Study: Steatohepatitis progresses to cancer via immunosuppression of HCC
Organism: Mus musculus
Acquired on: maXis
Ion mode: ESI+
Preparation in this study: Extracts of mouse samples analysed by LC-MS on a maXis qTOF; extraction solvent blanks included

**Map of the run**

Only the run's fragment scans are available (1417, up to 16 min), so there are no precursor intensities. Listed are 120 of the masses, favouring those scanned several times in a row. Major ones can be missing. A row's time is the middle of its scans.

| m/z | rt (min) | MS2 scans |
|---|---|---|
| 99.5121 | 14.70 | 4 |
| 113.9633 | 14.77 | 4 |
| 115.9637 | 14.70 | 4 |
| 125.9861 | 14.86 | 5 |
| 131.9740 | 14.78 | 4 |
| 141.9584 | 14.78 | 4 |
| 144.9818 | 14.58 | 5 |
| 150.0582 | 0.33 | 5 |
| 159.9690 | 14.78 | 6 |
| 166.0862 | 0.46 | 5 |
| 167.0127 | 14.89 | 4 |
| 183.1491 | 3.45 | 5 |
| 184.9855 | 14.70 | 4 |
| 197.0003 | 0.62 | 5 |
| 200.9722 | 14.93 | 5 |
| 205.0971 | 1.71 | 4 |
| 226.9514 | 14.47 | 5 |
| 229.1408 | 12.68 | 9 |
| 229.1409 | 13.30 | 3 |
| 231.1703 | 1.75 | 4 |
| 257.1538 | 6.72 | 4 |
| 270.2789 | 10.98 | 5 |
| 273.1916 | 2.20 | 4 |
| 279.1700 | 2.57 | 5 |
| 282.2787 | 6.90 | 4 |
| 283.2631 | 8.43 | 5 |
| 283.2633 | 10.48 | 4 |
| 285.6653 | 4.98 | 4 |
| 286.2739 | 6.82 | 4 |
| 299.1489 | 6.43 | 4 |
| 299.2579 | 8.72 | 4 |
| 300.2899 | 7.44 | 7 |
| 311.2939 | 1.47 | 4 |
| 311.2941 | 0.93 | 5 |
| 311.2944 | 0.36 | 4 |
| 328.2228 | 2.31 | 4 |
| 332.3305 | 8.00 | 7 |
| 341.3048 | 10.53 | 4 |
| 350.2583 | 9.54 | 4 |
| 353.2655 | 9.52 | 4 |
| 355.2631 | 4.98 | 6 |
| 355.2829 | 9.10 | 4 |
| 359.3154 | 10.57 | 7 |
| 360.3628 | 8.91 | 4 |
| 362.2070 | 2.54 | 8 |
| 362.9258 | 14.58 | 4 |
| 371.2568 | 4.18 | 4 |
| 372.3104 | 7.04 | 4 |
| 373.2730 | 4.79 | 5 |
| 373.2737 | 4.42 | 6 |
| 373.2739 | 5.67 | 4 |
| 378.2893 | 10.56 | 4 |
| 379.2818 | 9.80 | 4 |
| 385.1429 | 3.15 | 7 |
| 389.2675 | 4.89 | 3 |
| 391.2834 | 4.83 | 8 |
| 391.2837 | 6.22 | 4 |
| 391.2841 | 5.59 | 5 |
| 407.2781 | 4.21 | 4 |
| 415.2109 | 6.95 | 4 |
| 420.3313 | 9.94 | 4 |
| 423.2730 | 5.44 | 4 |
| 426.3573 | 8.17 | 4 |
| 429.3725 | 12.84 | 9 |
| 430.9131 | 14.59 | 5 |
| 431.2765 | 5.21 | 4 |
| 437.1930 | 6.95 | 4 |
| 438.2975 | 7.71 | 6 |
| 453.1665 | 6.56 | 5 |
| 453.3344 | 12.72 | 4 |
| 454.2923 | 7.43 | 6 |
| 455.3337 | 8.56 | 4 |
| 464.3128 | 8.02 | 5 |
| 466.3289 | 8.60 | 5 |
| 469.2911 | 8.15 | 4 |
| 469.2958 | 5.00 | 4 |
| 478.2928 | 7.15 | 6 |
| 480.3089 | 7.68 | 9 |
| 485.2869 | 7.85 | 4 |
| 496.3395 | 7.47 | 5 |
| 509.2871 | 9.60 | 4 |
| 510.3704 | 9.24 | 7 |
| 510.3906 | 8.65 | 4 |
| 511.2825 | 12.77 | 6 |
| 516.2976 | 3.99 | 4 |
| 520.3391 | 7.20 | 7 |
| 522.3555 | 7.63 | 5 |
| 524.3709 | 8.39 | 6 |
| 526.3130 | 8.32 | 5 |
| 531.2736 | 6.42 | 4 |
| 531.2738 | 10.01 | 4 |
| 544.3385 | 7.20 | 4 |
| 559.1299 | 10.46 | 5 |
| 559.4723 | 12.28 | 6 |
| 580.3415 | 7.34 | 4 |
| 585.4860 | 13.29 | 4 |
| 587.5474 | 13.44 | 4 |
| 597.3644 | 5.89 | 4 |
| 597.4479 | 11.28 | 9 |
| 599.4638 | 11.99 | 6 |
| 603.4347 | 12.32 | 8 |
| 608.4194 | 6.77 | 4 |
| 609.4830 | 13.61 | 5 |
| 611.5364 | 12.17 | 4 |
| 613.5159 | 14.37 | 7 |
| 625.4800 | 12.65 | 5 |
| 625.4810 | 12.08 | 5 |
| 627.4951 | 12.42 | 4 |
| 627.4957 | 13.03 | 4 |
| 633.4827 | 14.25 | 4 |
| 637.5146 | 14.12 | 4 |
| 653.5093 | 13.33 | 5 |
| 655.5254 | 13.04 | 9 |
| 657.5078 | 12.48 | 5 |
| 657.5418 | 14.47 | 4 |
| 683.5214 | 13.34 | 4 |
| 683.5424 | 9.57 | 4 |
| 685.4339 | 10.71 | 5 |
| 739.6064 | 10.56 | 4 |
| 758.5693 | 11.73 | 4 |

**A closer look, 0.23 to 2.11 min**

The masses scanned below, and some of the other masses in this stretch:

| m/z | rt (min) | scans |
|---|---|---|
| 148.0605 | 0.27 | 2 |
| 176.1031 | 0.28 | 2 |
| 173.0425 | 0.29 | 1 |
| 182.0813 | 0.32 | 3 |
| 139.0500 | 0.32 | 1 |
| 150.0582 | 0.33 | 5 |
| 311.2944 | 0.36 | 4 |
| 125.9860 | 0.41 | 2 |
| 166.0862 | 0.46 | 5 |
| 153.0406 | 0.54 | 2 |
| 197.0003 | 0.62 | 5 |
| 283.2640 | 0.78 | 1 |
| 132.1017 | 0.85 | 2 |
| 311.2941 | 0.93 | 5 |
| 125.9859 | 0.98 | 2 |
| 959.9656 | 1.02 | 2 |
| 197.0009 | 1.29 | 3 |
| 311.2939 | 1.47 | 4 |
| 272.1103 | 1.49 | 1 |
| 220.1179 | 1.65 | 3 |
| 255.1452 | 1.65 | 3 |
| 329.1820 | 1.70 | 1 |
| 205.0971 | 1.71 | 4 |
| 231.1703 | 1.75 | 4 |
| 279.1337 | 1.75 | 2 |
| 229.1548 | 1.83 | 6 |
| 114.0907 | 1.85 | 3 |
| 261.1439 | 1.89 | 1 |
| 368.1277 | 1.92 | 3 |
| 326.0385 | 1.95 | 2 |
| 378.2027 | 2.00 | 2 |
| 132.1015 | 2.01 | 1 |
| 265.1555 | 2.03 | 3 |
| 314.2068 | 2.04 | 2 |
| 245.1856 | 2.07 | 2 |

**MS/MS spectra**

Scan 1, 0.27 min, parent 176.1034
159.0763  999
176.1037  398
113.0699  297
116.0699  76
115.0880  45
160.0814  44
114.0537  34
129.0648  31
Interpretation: [M+H]+ of Citrulline (C6H13N3O3); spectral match. NC(=O)NCCCC(N)C(=O)O.
Peak assignments:
  176.1037: C6H14N3O3+ precursor
  159.0763: C6H11N2O3+ (NH3 lost)
  116.0699: C5H10NO2+ (CH4N2O lost)
  115.0880: C5H11N2O+ (CH3NO2 lost)
  114.0537: C5H8NO2+ (CH6N2O lost)
  113.0699: C5H9N2O+ (CH5NO2 lost)

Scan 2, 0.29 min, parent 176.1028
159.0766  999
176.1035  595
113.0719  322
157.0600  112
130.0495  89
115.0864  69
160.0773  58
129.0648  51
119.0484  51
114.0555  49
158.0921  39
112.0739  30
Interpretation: C6H13N3O3, [M+H]+: Citrulline or an isomer (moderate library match). NC(=O)NCCCC(N)C(=O)O.
Peak assignments:
  176.1035: C6H14N3O3+ precursor
  159.0766: C6H11N2O3+ (NH3 lost)
  115.0864: C5H11N2O+ (CH3NO2 lost)
  114.0555: C5H8NO2+ (CH6N2O lost)
  113.0719: C5H9N2O+ (CH5NO2 lost)

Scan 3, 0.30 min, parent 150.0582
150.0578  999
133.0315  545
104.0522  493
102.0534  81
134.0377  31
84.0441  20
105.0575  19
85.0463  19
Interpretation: Composition C5H12NO2S+; not identified further. (p = 1.00).
Peak assignments:
  150.0578: C5H12NO2S+ precursor
  133.0315: C5H9O2S+ (NH3 lost)
  104.0522: C4H10NS+ (CH2O2 lost)
  102.0534: C4H8NO2+ (CH4S lost)

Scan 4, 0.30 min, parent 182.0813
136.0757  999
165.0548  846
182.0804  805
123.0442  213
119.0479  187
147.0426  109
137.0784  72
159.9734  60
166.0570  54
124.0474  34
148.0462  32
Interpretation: Putatively Tyrosine (C9H11NO3, [M+H]+): NC(Cc1ccc(O)cc1)C(=O)O.
Peak assignments:
  182.0804: C9H12NO3+ precursor
  165.0548: C9H9O3+ (NH3 lost)
  147.0426: C9H7O2+ (H2O + NH3 lost)
  136.0757: C8H10NO+ (CH2O2 lost)
  123.0442: C7H7O2+ (C2H5NO lost)
  119.0479: C8H7O+ (CH5NO2 lost)

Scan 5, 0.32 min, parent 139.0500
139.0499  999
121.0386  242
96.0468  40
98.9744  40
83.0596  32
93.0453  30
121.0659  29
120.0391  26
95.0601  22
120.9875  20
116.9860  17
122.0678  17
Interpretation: C6H7N2O2+; most likely C6H6N2O2 as [M+H]+. No structure assigned. (p = 0.90).
Peak assignments:
  139.0499: C6H7N2O2+ precursor
  121.0386: C6H5N2O+ (H2O lost)
  95.0601: C5H7N2+ (CO2 lost)
  93.0453: C5H5N2+ (CH2O2 lost)
  83.0596: C4H7N2+ (C2O2 lost)
Structure candidates for C6H6N2O2 [M+H]+, most likely first:
  Urocanic acid, O=C(O)C=Cc1cnc[nH]1: 44%
  2-aminonicotinic acid, Nc1ncccc1C(=O)O: 5%
  4-aminonicotinic acid, Nc1ccncc1C(=O)O: 3%
  none of these: 48%

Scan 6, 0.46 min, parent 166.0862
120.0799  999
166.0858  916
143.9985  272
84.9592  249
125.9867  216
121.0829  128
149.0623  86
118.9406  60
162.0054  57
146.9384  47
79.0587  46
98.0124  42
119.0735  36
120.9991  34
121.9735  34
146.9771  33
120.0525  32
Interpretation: C9H11NO2, seen as [M+H]+; assigned to Phenylalanine, NC(Cc1ccccc1)C(=O)O. (p = 0.96).
Peak assignments:
  166.0858: C9H12NO2+ precursor
  120.0799: C8H10N+ phenylalanine immonium
Structure candidates for C9H11NO2 [M+H]+, most likely first:
  Phenylalanine, NC(Cc1ccccc1)C(=O)O: 96%
  none of these: 4%

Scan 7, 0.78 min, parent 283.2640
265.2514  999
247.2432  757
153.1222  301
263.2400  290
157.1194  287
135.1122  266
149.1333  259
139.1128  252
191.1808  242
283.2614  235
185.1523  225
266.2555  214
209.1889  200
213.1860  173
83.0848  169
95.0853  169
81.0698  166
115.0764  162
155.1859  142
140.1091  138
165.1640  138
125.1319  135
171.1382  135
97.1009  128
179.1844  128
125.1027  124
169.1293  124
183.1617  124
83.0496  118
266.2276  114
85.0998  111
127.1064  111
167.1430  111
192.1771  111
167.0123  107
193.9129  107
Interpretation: Composition C18H35O2+; not identified further. (p = 0.96).
Peak assignments:
  283.2614: C18H35O2+ precursor
  265.2514: C18H33O+ (H2O lost)
  247.2432: C18H31+ (2 H2O lost)
  213.1860: C13H25O2+ (C5H10 lost)
  209.1889: C14H25O+ (C4H10O lost)
  185.1523: C11H21O2+ (C7H14 lost)
  171.1382: C10H19O2+ (C8H16 lost)
  167.1430: C11H19O+ (C7H16O lost)
  165.1640: C12H21+ (C6H14O2 lost)
  149.1333: C11H17+
  139.1128: C9H15O+ (C9H20O lost)
  125.1319: C9H17+ (C9H18O2 lost)
  115.0764: C6H11O2+ (C12H24 lost)
  97.1009: C7H13+ (C11H22O2 lost)
  95.0853: C7H11+ (C11H24O2 lost)
  85.0998: C6H13+ (C12H22O2 lost)
  83.0848: C6H11+
  83.0496: C5H7O+
  81.0698: C6H9+

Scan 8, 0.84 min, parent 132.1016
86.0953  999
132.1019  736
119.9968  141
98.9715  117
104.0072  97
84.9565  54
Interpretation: C6H14NO2+; most likely C6H13NO2 as [M+H]+. No structure assigned. (p = 0.92). Class: Carboxylic acids and derivatives.
Peak assignments:
  132.1019: C6H14NO2+ precursor
  86.0953: C5H12N+ (CH2O2 lost)

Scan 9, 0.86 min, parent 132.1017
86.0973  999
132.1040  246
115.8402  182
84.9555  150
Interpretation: C6H14NO2+; most likely C6H13NO2 as [M+H]+. No structure assigned. (p = 0.94). Class: Carboxylic acids and derivatives.
Peak assignments:
  86.0973: C5H12N+ (CH2O2 lost)

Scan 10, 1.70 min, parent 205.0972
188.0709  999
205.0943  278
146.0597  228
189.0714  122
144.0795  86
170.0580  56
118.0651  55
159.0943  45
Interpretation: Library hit: Tryptophan; C11H12N2O2; [M+H]+; NC(Cc1c[nH]c2ccccc12)C(=O)O. Could also be O=C(O)CNCc1c[nH]c2ccccc12.
Peak assignments:
  188.0709: C11H10NO2+ (NH3 lost)
  146.0597: C9H8NO+ (C2H5NO lost)
  144.0795: C10H10N+ (CH3NO2 lost)
  118.0651: C8H8N+ (C3H5NO2 lost)

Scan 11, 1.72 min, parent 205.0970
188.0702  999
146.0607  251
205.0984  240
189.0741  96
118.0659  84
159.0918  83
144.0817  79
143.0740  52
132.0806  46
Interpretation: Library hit: Tryptophan; C11H12N2O2; [M+H]+; NC(Cc1c[nH]c2ccccc12)C(=O)O. The spectrum does not separate it from O=C(O)CNCc1c[nH]c2ccccc12.
Peak assignments:
  205.0984: C11H13N2O2+ precursor
  188.0702: C11H10NO2+ (NH3 lost)
  159.0918: C10H11N2+ (CH2O2 lost)
  146.0607: C9H8NO+ (C2H5NO lost)
  144.0817: C10H10N+ (CH3NO2 lost)
  132.0806: C9H10N+ (C2H3NO2 lost)
  118.0659: C8H8N+ (C3H5NO2 lost)

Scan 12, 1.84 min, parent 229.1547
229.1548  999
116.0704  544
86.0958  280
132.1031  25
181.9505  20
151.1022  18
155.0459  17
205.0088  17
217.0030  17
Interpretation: C11H21N2O3+; most likely C11H20N2O3 as [M+H]+. No structure assigned. (p = 0.95). Class: Carboxylic acids and derivatives.
Peak assignments:
  229.1548: C11H21N2O3+ precursor
  132.1031: C6H14NO2+ (C5H7NO lost)
  116.0704: C5H10NO2+ (C6H11NO lost)
  86.0958: C5H12N+ (C6H9NO3 lost)
Structure candidates for C11H20N2O3 [M+H]+, most likely first:
  Leucylproline, CC(C)CC(N)C(=O)N1CCCC1C(=O)O: 34%
  H-Ile-Pro-OH, CCC(C)C(N)C(=O)N1CCCC1C(=O)O: 15%
  none of these: 51%

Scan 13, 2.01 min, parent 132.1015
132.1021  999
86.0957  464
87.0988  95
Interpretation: C6H14NO2+; most likely C6H13NO2 as [M+H]+. No structure assigned. (p = 0.99).
Peak assignments:
  132.1021: C6H14NO2+ precursor
  86.0957: C5H12N+ (CH2O2 lost)
Structure candidates for C6H13NO2 [M+H]+, most likely first:
  Leucine, CC(C)CC(N)C(=O)O: 14%
  Isoleucine, CCC(C)C(N)C(=O)O: 8%
  none of these: 78%

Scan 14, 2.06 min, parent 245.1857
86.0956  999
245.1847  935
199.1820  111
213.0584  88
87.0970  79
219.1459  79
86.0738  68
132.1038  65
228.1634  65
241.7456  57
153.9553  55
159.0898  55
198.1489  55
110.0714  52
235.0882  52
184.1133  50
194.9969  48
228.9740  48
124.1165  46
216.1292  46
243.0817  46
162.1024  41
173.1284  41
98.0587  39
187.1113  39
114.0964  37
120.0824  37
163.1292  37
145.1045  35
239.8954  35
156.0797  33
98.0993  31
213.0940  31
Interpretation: C12H25N2O3+; most likely C12H24N2O3 as [M+H]+. No structure assigned. (p = 0.93).
Peak assignments:
  245.1847: C12H25N2O3+ precursor
  199.1820: C11H23N2O+ (CH2O2 lost)
  198.1489: C11H20NO2+ (CH5NO lost)
  173.1284: C8H17N2O2+ (C4H8O lost)
  86.0956: C5H12N+ (C7H13NO3 lost)
Structure candidates for C12H24N2O3 [M+H]+, most likely first:
  Leucylleucine, CC(C)CC(N)C(=O)NC(CC(C)C)C(=O)O: 25%
  H-Leu-Ile-OH, CCC(C)C(NC(=O)C(N)CC(C)C)C(=O)O: 12%
  H-Ile-Leu-OH, CCC(C)C(N)C(=O)NC(CC(C)C)C(=O)O: 4%
  none of these: 59%

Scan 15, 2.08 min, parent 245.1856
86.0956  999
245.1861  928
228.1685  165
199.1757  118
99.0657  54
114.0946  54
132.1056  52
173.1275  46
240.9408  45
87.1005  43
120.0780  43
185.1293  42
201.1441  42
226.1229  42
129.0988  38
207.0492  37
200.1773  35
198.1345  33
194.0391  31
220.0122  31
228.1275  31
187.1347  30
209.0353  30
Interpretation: C12H25N2O3+; most likely C12H24N2O3 as [M+H]+. No structure assigned. (p = 0.93).
Peak assignments:
  245.1861: C12H25N2O3+ precursor
  185.1293: C9H17N2O2+ (C3H8O lost)
  173.1275: C8H17N2O2+ (C4H8O lost)
  86.0956: C5H12N+ (C7H13NO3 lost)
Structure candidates for C12H24N2O3 [M+H]+, most likely first:
  H-Leu-Ile-OH, CCC(C)C(NC(=O)C(N)CC(C)C)C(=O)O: 6%
  Leucylleucine, CC(C)CC(N)C(=O)NC(CC(C)C)C(=O)O: 6%
  H-Ile-Leu-OH, CCC(C)C(N)C(=O)NC(CC(C)C)C(=O)O: 3%
  none of these: 85%

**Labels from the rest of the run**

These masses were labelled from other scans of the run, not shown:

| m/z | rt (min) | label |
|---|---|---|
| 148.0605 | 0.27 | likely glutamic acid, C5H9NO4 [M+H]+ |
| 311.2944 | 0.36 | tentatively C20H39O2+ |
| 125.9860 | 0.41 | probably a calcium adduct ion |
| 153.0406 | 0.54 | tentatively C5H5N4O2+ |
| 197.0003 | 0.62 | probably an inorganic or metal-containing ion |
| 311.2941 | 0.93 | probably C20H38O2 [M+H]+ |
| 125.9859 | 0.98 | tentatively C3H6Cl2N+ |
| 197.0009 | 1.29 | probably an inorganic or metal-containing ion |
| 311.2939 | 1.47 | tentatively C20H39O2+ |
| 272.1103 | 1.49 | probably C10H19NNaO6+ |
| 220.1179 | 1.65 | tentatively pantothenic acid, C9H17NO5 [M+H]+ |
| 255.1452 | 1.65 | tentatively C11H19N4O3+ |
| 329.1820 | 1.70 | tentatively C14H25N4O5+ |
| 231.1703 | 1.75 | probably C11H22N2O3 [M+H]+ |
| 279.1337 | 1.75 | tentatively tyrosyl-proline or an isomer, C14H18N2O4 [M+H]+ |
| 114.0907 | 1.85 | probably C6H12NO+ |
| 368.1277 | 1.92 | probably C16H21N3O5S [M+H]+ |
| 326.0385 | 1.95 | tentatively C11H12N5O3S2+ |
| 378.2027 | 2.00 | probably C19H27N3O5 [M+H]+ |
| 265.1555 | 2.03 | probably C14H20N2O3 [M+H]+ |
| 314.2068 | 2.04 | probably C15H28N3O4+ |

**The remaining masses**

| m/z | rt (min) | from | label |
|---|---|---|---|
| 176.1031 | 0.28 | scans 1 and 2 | putatively Citrulline, C6H13N3O3 [M+H]+ |
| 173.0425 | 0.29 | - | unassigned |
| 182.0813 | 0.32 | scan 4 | putatively Tyrosine, C9H11NO3 [M+H]+ |
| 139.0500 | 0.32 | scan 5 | probably C6H6N2O2 [M+H]+ |
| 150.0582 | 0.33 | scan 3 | C5H12NO2S+ |
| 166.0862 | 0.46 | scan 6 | Phenylalanine, C9H11NO2 [M+H]+ |
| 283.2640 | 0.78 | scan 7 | C18H35O2+ |
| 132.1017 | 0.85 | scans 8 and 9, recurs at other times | probably C6H13NO2 [M+H]+ (perhaps background, or a peak's tail) |
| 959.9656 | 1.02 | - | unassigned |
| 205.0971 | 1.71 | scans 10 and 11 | putatively Tryptophan or an isomer, C11H12N2O2 [M+H]+ |
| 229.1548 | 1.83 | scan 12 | probably C11H20N2O3 [M+H]+ |
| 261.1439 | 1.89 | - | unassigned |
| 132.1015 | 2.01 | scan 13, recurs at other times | probably C6H13NO2 [M+H]+ (perhaps background, or a peak's tail) |
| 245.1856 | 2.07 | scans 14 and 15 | probably C12H24N2O3 [M+H]+ |